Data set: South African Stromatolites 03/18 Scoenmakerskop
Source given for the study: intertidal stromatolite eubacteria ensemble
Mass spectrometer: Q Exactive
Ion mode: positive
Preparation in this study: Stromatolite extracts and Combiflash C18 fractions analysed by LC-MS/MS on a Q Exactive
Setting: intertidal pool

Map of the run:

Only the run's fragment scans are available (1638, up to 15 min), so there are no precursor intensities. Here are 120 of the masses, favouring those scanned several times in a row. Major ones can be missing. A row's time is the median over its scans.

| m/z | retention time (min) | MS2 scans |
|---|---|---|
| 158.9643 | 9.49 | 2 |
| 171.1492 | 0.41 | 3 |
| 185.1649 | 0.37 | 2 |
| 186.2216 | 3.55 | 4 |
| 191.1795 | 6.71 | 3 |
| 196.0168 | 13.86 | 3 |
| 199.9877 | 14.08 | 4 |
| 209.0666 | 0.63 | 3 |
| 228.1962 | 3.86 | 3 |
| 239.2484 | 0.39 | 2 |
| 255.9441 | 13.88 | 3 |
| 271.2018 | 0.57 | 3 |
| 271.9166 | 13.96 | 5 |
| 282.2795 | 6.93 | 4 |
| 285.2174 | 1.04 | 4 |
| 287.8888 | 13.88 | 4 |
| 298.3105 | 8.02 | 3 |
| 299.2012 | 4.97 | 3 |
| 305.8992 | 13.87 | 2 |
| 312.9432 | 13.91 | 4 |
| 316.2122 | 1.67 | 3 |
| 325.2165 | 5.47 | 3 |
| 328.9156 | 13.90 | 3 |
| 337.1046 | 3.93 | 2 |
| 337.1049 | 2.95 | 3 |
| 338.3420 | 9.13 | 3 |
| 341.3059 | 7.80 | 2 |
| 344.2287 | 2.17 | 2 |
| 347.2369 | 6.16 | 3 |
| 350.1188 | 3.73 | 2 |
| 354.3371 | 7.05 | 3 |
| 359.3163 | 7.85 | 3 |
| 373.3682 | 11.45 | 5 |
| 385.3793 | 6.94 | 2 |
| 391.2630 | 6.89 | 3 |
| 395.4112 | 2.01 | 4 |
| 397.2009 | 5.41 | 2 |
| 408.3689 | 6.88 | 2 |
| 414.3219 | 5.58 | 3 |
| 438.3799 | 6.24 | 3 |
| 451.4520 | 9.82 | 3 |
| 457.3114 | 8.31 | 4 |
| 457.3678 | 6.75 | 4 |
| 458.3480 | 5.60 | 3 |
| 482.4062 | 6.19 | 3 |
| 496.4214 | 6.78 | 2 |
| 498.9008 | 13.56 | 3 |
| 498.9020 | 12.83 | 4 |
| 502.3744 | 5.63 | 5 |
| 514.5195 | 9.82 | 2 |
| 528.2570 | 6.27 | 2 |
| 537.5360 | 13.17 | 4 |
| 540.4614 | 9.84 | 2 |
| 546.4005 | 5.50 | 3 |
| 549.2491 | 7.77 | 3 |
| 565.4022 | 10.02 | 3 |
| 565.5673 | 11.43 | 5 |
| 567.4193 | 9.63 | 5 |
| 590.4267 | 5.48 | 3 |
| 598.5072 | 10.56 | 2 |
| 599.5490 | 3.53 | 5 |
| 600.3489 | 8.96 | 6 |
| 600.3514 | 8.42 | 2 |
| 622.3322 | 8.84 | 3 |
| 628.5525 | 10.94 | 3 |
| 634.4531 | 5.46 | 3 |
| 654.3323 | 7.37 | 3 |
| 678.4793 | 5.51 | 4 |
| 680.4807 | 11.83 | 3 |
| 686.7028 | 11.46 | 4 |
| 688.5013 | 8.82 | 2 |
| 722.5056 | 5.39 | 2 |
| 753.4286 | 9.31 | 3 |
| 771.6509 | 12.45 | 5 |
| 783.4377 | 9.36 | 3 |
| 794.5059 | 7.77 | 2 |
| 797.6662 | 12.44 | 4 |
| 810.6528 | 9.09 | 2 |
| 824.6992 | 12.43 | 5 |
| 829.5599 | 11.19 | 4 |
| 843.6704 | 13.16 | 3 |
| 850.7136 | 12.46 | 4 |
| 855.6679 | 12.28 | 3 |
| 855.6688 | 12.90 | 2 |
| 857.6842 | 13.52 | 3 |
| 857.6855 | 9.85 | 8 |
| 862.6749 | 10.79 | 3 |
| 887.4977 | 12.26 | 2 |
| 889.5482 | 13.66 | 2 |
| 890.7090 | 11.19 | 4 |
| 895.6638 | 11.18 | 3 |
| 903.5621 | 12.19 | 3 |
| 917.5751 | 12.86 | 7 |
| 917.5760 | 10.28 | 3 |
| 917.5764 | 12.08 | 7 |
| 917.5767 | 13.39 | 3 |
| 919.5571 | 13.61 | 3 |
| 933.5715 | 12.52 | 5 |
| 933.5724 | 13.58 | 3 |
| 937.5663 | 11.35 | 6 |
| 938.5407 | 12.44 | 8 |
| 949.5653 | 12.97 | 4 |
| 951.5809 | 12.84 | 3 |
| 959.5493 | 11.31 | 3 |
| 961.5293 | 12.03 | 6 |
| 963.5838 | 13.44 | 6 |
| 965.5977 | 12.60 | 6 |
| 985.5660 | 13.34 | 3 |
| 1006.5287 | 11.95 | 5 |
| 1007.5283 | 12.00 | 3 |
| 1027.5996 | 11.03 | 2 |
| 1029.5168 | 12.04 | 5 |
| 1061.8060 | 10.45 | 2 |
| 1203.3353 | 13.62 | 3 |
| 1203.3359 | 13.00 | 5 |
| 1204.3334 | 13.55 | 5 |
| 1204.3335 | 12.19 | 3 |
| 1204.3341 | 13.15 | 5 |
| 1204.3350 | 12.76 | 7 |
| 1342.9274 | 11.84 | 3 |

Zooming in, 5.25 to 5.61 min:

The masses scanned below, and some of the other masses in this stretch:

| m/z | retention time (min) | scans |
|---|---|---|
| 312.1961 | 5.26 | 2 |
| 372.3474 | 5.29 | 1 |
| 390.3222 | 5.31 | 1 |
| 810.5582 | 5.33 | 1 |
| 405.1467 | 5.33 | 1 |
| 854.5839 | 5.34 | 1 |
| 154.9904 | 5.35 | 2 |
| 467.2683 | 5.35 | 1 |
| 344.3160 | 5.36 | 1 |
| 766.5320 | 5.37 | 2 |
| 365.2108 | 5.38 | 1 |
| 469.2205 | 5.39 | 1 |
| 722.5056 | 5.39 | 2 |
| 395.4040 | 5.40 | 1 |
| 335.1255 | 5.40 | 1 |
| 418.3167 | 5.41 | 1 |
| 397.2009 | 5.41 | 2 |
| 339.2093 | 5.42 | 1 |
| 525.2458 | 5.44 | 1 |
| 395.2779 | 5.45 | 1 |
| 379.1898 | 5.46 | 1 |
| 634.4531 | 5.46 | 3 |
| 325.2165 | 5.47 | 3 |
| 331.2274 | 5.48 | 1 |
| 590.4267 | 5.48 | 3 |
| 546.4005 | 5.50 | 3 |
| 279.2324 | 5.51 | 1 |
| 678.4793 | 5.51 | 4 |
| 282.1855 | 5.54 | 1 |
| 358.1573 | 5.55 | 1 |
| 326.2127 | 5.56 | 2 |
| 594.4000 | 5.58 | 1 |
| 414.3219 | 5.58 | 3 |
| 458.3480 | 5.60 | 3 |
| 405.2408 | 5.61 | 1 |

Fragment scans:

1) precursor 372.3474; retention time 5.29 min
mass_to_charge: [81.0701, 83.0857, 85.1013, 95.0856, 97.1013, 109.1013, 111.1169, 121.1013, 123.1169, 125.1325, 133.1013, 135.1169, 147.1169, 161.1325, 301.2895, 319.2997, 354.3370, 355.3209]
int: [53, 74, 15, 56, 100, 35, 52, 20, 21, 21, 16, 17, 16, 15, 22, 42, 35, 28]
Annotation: The ion is C22H46NO3+. Confidence 1.00.
Fragment ions: 355.3209: C22H43O3+ (NH3 lost); 354.3370: C22H44NO2+ (H2O lost); 319.2997: C22H39O+ (2 H2O + NH3 lost); 301.2895: C22H37+; 161.1325: C12H17+; 147.1169: C11H15+; 135.1169: C10H15+; 133.1013: C10H13+; 125.1325: C9H17+; 123.1169: C9H15+; 121.1013: C9H13+; 111.1169: C8H15+; 109.1013: C8H13+; 97.1013: C7H13+; 95.0856: C7H11+; 85.1013: C6H13+; 83.0857: C6H11+; 81.0701: C6H9+

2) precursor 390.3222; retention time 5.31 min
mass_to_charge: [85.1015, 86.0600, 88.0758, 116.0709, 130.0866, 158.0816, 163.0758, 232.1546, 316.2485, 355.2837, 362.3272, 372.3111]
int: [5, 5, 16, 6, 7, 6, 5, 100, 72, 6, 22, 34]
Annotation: Ion C21H44NO5+, likely [M+H]+ of C21H43NO5; structure open. Confidence 0.74.
Fragment ions: 372.3111: C21H42NO4+ (H2O lost); 362.3272: C20H44NO4+ (CO lost); 355.2837: C21H39O4+ (H2O + NH3 lost); 316.2485: C17H34NO4+ (C4H10O lost); 232.1546: C11H22NO4+; 163.0758: C10H11O2+; 158.0816: C7H12NO3+; 130.0866: C6H12NO2+; 116.0709: C5H10NO2+; 88.0758: C4H10NO+; 86.0600: C4H8NO+; 85.1015: C6H13+

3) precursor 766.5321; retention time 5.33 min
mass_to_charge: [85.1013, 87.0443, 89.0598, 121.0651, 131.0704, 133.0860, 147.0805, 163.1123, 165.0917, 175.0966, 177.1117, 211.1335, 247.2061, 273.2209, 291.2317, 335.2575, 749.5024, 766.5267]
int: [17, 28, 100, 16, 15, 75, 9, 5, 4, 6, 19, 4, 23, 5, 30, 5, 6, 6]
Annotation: [M+NH4]+ of C39H72O13; a weak lead is CCCCCCCCCc1ccc(OCCOCCOCCOCCOCCOCCOCCOCCOCCOCCOCCOCCO)cc1 or something close to it. Confidence 0.52.
Fragment ions: 766.5267: C39H76NO13+ precursor; 335.2575: C21H35O3+; 291.2317: C19H31O2+; 273.2209: C19H29O+; 247.2061: C17H27O+; 211.1335: C12H19O3+; 177.1117: C8H17O4+; 175.0966: C8H15O4+; 165.0917: C10H13O2+; 163.1123: C11H15O+; 147.0805: C10H11O+; 133.0860: C6H13O3+; 131.0704: C6H11O3+; 121.0651: C8H9O+; 89.0598: C4H9O2+; 87.0443: C4H7O2+; 85.1013: C6H13+
Chance of each structure for C39H72O13 [M+NH4]+: CCCCCCCCCc1ccc(OCCOCCOCCOCCOCCOCCOCCOCCOCCOCCOCCOCCO)cc1 0.33; CCCCCCC(C)(C)c1ccc(OCCOCCOCCOCCOCCOCCOCCOCCOCCOCCOCCOCCO)cc1 0.04; other 0.63

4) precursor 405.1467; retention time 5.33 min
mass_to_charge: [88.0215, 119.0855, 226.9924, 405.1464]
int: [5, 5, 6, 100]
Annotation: Best ion formula, uncertain: C26H22NaO3+. Another ion of the same compound would help confirm this.

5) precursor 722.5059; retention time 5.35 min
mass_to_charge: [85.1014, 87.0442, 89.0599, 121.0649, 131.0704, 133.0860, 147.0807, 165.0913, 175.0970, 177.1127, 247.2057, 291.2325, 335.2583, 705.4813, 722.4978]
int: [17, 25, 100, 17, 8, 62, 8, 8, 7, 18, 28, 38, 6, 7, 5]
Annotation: [M+NH4]+ of C37H68O12; a weak lead is CCCCCCCCCc1ccc(OCCOCCOCCOCCOCCOCCOCCOCCOCCOCCOCCO)cc1 or something close to it. Confidence 0.52.
Fragment ions: 722.4978: C37H72NO12+ precursor; 705.4813: C37H69O12+ (NH3 lost); 335.2583: C21H35O3+; 291.2325: C19H31O2+; 247.2057: C17H27O+; 177.1127: C8H17O4+; 175.0970: C8H15O4+; 165.0913: C10H13O2+; 147.0807: C10H11O+; 133.0860: C6H13O3+; 131.0704: C6H11O3+; 121.0649: C8H9O+; 89.0599: C4H9O2+; 87.0442: C4H7O2+; 85.1014: C6H13+
Chance of each structure for C37H68O12 [M+NH4]+: CCCCCCCCCc1ccc(OCCOCCOCCOCCOCCOCCOCCOCCOCCOCCOCCO)cc1 0.37; CCCCCCC(C)(C)c1ccc(OCCOCCOCCOCCOCCOCCOCCOCCOCCOCCOCCO)cc1 0.11; CCC(C)CCC(CC)c1ccc(OCCOCCOCCOCCOCCOCCOCCOCCOCCOCCOCCO)cc1 0.06; other 0.46

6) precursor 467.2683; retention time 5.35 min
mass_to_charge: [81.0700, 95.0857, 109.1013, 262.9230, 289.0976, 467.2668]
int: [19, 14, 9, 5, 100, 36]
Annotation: Small ions: 109.1013 C8H13+, 95.0857 C7H11+, 81.0700 C6H9+.

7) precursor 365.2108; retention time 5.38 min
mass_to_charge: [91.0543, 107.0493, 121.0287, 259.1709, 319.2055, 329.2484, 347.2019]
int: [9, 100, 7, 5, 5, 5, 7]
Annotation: Best ion formula, uncertain: C24H29O3+. Confidence 0.80.
Fragment ions: 347.2019: C24H27O2+ (H2O lost); 319.2055: C23H27O+ (CH2O2 lost); 121.0287: C7H5O2+; 107.0493: C7H7O+; 91.0543: C7H7+

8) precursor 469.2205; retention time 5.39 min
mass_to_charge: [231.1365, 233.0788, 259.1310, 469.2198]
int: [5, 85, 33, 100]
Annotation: Ion C25H34NaO7+, likely [M+Na]+ of C25H34O7; structure open. Confidence 0.92.
Fragment ions: 469.2198: C25H34NaO7+ precursor; 259.1310: C14H20NaO3+; 233.0788: C11H14NaO4+; 231.1365: C13H20NaO2+

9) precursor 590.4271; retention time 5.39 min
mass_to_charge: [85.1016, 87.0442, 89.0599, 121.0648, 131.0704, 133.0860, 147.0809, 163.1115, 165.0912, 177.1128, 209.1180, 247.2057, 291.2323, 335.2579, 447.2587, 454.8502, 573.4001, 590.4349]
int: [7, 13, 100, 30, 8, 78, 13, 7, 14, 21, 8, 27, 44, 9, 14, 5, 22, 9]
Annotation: [M+NH4]+ of C31H56O9; a weak lead is CCCCCCCCCc1ccc(OCCOCCOCCOCCOCCOCCOCCOCCO)cc1 or something close to it. Confidence 0.52.
Fragment ions: 573.4001: C31H57O9+ (NH3 lost); 447.2587: C22H39O9+; 291.2323: C19H31O2+; 247.2057: C17H27O+; 209.1180: C12H17O3+; 165.0912: C10H13O2+; 163.1115: C11H15O+; 147.0809: C10H11O+; 131.0704: C6H11O3+; 121.0648: C8H9O+; 87.0442: C4H7O2+; 85.1016: C6H13+
Chance of each structure for C31H56O9 [M+NH4]+: CCCCCCCCCc1ccc(OCCOCCOCCOCCOCCOCCOCCOCCO)cc1 0.30; CCCCCCC(C)(C)c1ccc(OCCOCCOCCOCCOCCOCCOCCOCCO)cc1 0.20; other 0.50

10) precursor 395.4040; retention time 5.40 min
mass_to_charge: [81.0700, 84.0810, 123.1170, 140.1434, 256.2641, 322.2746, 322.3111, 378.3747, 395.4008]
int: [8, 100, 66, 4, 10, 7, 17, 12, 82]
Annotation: Small ions: 123.1170 C9H15+, 84.0810 C5H10N+, 81.0700 C6H9+. Possible markers: 84.0810 (lysine or pipecolate immonium).

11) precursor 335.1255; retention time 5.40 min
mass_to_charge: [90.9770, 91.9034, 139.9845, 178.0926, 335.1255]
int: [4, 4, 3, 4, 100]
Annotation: Best ion formula, uncertain: C19H20NaO4+.

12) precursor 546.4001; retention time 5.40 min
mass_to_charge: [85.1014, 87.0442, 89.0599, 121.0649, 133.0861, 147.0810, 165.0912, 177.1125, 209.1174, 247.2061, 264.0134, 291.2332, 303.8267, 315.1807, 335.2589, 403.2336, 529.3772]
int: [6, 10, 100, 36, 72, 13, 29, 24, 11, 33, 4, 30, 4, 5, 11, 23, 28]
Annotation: [M+NH4]+ of C29H52O8; a weak lead is CCCCCCCCCc1ccc(OCCOCCOCCOCCOCCOCCOCCO)cc1 or something close to it. Confidence 0.52. Likely class: Benzene and substituted derivatives.
Fragment ions: 403.2336: C20H35O8+; 315.1807: C16H27O6+; 291.2332: C19H31O2+; 247.2061: C17H27O+; 209.1174: C12H17O3+; 165.0912: C10H13O2+; 147.0810: C10H11O+; 121.0649: C8H9O+; 87.0442: C4H7O2+; 85.1014: C6H13+
Chance of each structure for C29H52O8 [M+NH4]+: CCCCCCCCCc1ccc(OCCOCCOCCOCCOCCOCCOCCO)cc1 0.22; CCCCCCC(C)(C)c1ccc(OCCOCCOCCOCCOCCOCCOCCO)cc1 0.18; other 0.60

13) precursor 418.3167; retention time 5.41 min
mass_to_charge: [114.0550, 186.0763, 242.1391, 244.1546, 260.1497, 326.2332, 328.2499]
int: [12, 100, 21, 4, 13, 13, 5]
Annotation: Best ion formula, uncertain: C22H44NO6+. Confidence 0.59.
Fragment ions: 328.2499: C18H34NO4+ (C4H10O2 lost); 260.1497: C12H22NO5+; 244.1546: C12H22NO4+; 186.0763: C8H12NO4+; 114.0550: C5H8NO2+
Chance of each structure for C22H43NO6 [M+H]+: CCCCCCCCCCCCCCOC1OC(CO)C(O)C(O)C1NC(C)=O 0.14; other 0.86

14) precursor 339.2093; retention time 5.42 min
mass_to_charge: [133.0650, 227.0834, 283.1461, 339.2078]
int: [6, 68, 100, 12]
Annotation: Neutral losses: C4H8 to 283.1461. Ranked ion formulas (unconfirmed): C20H32ClO2+ 0.09.

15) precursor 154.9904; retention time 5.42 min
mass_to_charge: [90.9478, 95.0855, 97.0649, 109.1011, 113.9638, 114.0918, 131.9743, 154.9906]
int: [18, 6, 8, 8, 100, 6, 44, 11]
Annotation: Likely iron adduct ion: FeC4H7N2O+. Confidence 0.92.

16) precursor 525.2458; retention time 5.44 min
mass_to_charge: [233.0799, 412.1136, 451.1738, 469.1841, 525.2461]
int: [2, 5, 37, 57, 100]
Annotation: Best ion formula, uncertain: C28H38NaO8+. Confidence 0.86.
Fragment ions: 525.2461: C28H38NaO8+ precursor; 469.1841: C24H30NaO8+ (C4H8 lost); 451.1738: C24H28NaO7+ (C4H10O lost)

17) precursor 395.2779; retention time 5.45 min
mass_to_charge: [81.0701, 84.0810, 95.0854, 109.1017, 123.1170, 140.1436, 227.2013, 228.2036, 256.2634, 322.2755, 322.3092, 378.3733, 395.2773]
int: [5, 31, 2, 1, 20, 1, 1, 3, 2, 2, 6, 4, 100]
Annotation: Small ions: 123.1170 C9H15+, 95.0854 C7H11+, 84.0810 C5H10N+, 81.0701 C6H9+. Possible markers: 84.0810 (lysine or pipecolate immonium).

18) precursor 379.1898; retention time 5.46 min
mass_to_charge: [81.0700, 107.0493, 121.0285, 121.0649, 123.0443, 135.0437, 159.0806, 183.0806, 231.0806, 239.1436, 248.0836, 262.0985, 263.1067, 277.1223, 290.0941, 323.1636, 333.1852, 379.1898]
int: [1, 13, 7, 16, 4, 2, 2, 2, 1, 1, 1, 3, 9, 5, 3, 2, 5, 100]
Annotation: Neutral losses: CH2O2 to 333.1852. Ranked ion formulas (unconfirmed): C24H27O4+ 0.72; C16H31N2O6S+ 0.16. Under C24H27O4+: assigned ions: 333.1852 C23H25O2+, 323.1636 C21H23O3+, 277.1223 C19H17O2+, 263.1067 C18H15O2+, 239.1436 C17H19O+, 231.0806 C17H11O+, 183.0806 C13H11O+, 159.0806 C11H11O+, 135.0437 C8H7O2+, 123.0443 C7H7O2+, 121.0649 C8H9O+, 121.0285 C7H5O2+, 107.0493 C7H7O+, 81.0700 C6H9+.

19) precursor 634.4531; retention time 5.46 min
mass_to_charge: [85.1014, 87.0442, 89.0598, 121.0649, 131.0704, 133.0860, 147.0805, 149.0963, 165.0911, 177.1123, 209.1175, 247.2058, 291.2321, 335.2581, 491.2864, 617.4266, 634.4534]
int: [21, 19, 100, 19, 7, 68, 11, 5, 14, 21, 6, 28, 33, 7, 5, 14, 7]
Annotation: Nonoxynol-9, C33H60O10, [M+NH4]+, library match (level 2). SMILES CCCCCCCCCc1ccc(OCCOCCOCCOCCOCCOCCOCCOCCOCCO)cc1.
Fragment ions: 634.4534: C33H64NO10+ precursor; 617.4266: C33H61O10+ (NH3 lost); 491.2864: C24H43O10+ (piece *c1ccc(OCCOCCOCCOCCOCCOCCOCCOCCOCCO)cc1); 335.2581: C21H35O3+ (piece *CCOCCOCCOc1ccc(CCCCCCCCC)cc1); 291.2321: C19H31O2+ (piece *CCOCCOc1ccc(CCCCCCCCC)cc1); 247.2058: C17H27O+ (piece *CCOc1ccc(CCCCCCCCC)cc1); 209.1175: C12H17O3+; 177.1123: C8H17O4+ (piece *CCOCCOCCOCCO); 165.0911: C10H13O2+; 149.0963: C10H13O+; 147.0805: C10H11O+; 133.0860: C6H13O3+ (piece *CCOCCOCCO); 131.0704: C6H11O3+; 121.0649: C8H9O+; 89.0598: C4H9O2+ (piece *CCOCCO); 87.0442: C4H7O2+; 85.1014: C6H13+ (piece *CCCCCC)

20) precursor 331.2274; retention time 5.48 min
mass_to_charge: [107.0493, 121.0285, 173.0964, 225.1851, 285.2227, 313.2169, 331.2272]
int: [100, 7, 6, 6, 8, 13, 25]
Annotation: The ion is C21H31O3+. Confidence 0.99.
Fragment ions: 331.2272: C21H31O3+ precursor; 313.2169: C21H29O2+ (H2O lost); 285.2227: C20H29O+ (CH2O2 lost); 225.1851: C14H25O2+; 173.0964: C12H13O+; 121.0285: C7H5O2+; 107.0493: C7H7O+

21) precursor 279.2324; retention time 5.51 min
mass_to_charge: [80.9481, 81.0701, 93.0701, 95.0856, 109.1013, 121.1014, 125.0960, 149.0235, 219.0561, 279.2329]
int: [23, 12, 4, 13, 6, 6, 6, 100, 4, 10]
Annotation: The ion is C18H31O2+. Some main peaks are unassigned, so the spectrum may be mixed.

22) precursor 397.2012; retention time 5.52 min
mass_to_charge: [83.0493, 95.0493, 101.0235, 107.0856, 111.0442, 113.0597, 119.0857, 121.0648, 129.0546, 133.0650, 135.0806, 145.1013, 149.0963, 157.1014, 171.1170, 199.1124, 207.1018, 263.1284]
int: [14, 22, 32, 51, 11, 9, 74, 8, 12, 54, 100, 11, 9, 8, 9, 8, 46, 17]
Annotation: Best ion formula, uncertain: C24H29O5+. Confidence 0.58.
Fragment ions: 263.1284: C15H19O4+; 207.1018: C12H15O3+; 199.1124: C14H15O+; 171.1170: C13H15+; 157.1014: C12H13+; 149.0963: C10H13O+; 145.1013: C11H13+; 135.0806: C9H11O+; 133.0650: C9H9O+; 129.0546: C6H9O3+; 121.0648: C8H9O+; 119.0857: C9H11+; 113.0597: C6H9O2+; 111.0442: C6H7O2+; 107.0856: C8H11+; 101.0235: C4H5O3+; 95.0493: C6H7O+; 83.0493: C5H7O+

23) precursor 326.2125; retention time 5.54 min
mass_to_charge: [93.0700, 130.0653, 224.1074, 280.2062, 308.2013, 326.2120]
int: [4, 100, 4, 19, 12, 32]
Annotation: Ion C21H28NO2+, likely [M+H]+ of C21H27NO2; structure open. Confidence 0.85.
Fragment ions: 326.2120: C21H28NO2+ precursor; 308.2013: C21H26NO+ (H2O lost); 280.2062: C20H26N+ (CH2O2 lost); 224.1074: C15H14NO+; 130.0653: C9H8N+; 93.0700: C7H9+

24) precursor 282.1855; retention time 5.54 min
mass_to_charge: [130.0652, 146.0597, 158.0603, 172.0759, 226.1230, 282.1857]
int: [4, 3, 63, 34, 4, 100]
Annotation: Ion C19H24NO+, likely [M+H]+ of C19H23NO; structure open. Confidence 0.96.
Fragment ions: 282.1857: C19H24NO+ precursor; 226.1230: C15H16NO+ (C4H8 lost); 172.0759: C11H10NO+; 158.0603: C10H8NO+; 146.0597: C9H8NO+; 130.0652: C9H8N+

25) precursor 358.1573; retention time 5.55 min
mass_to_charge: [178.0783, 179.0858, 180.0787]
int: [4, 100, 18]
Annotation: Ranked ion formulas (unconfirmed): C20H25NO3P+ 0.73; C21H25ClNO2+ 0.24. The first would be C20H24NO3P as [M+H]+. Under C20H25NO3P+: fragments: 180.0787 C6H15NO3P+, 179.0858 C14H11+.

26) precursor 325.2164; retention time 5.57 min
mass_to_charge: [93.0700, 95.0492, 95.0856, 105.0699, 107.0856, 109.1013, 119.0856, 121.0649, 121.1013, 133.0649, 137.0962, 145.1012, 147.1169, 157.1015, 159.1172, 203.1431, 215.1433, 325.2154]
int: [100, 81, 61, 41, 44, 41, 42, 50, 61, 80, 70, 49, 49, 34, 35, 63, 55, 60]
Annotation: The ion is C22H29O2+. Confidence 1.00.
Fragment ions: 325.2154: C22H29O2+ precursor; 215.1433: C15H19O+; 203.1431: C14H19O+; 159.1172: C12H15+; 157.1015: C12H13+; 147.1169: C11H15+; 145.1012: C11H13+; 137.0962: C9H13O+; 133.0649: C9H9O+; 121.1013: C9H13+; 121.0649: C8H9O+; 119.0856: C9H11+; 109.1013: C8H13+; 107.0856: C8H11+; 105.0699: C8H9+; 95.0856: C7H11+; 95.0492: C6H7O+; 93.0700: C7H9+

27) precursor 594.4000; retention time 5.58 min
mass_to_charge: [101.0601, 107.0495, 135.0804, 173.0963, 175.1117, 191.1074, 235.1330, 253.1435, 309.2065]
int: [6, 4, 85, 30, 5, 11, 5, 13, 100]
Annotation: Ion C33H56NO8+, likely [M+NH4]+ of C33H52O8; structure open. Confidence 0.97. Likely class: Benzene and substituted derivatives.
Fragment ions: 309.2065: C18H29O4+; 253.1435: C14H21O4+; 235.1330: C14H19O3+; 191.1074: C12H15O2+; 175.1117: C12H15O+; 173.0963: C12H13O+; 135.0804: C9H11O+; 107.0495: C7H7O+; 101.0601: C5H9O2+
Chance of each structure for C33H52O8 [M+NH4]+: CCCCOCCOCC(O)COc1ccc(C(C)(C)c2ccc(OCC(O)COCCOCCCC)cc2)cc1 (in silico) 0.21; other 0.79

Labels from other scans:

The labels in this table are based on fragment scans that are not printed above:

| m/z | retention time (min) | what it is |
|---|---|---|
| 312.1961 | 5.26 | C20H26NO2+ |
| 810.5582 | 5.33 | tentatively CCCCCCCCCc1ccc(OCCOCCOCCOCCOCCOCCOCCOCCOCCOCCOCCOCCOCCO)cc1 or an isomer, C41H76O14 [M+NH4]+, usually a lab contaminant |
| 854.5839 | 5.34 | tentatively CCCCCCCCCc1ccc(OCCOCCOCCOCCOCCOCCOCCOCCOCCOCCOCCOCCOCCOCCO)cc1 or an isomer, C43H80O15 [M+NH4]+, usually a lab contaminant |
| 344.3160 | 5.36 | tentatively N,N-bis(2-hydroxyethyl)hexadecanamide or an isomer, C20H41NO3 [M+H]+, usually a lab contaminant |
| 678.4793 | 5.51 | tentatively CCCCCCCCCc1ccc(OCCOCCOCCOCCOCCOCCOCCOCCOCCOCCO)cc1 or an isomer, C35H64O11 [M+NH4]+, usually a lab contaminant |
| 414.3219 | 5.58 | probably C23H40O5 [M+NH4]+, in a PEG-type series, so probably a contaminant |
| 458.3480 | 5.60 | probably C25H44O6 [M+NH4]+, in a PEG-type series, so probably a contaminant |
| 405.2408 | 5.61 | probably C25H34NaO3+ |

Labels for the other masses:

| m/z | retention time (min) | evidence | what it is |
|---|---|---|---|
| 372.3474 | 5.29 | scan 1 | C22H46NO3+ |
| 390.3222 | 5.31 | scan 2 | probably C21H43NO5 [M+H]+ |
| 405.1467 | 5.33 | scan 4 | tentatively C26H22NaO3+ |
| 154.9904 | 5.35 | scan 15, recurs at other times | probably an iron adduct ion (perhaps background, or a peak's tail) |
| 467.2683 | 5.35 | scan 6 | unassigned |
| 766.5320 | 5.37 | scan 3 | tentatively CCCCCCCCCc1ccc(OCCOCCOCCOCCOCCOCCOCCOCCOCCOCCOCCOCCO)cc1 or an isomer, C39H72O13 [M+NH4]+, usually a lab contaminant |
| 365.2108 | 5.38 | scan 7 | tentatively C24H29O3+ |
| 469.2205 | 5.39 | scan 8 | probably C25H34O7 [M+Na]+ |
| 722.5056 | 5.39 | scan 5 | tentatively CCCCCCCCCc1ccc(OCCOCCOCCOCCOCCOCCOCCOCCOCCOCCOCCO)cc1 or an isomer, C37H68O12 [M+NH4]+, usually a lab contaminant |
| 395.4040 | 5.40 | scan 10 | unassigned |
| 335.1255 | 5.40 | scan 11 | tentatively C19H20NaO4+ |
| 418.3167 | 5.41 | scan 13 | tentatively C22H44NO6+ |
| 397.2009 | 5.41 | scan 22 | tentatively C24H29O5+ |
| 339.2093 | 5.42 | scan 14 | unassigned |
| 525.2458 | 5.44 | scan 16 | tentatively C28H38NaO8+ |
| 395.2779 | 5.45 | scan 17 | unassigned |
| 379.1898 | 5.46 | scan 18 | unassigned |
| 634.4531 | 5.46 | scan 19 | putatively Nonoxynol-9, C33H60O10 [M+NH4]+, usually a lab contaminant |
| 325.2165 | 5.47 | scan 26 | C22H29O2+ |
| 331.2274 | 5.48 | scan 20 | C21H31O3+ |
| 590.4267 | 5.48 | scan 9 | tentatively CCCCCCCCCc1ccc(OCCOCCOCCOCCOCCOCCOCCOCCO)cc1 or an isomer, C31H56O9 [M+NH4]+, usually a lab contaminant |
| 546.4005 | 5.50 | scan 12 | tentatively CCCCCCCCCc1ccc(OCCOCCOCCOCCOCCOCCOCCO)cc1 or an isomer, C29H52O8 [M+NH4]+, usually a lab contaminant |
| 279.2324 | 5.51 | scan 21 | probably C18H31O2+ (the spectrum may be mixed) |
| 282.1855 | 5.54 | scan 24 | probably C19H23NO [M+H]+ |
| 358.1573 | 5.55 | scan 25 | unassigned |
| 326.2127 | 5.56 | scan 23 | probably C21H27NO2 [M+H]+ |
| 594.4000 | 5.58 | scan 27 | probably C33H52O8 [M+NH4]+ |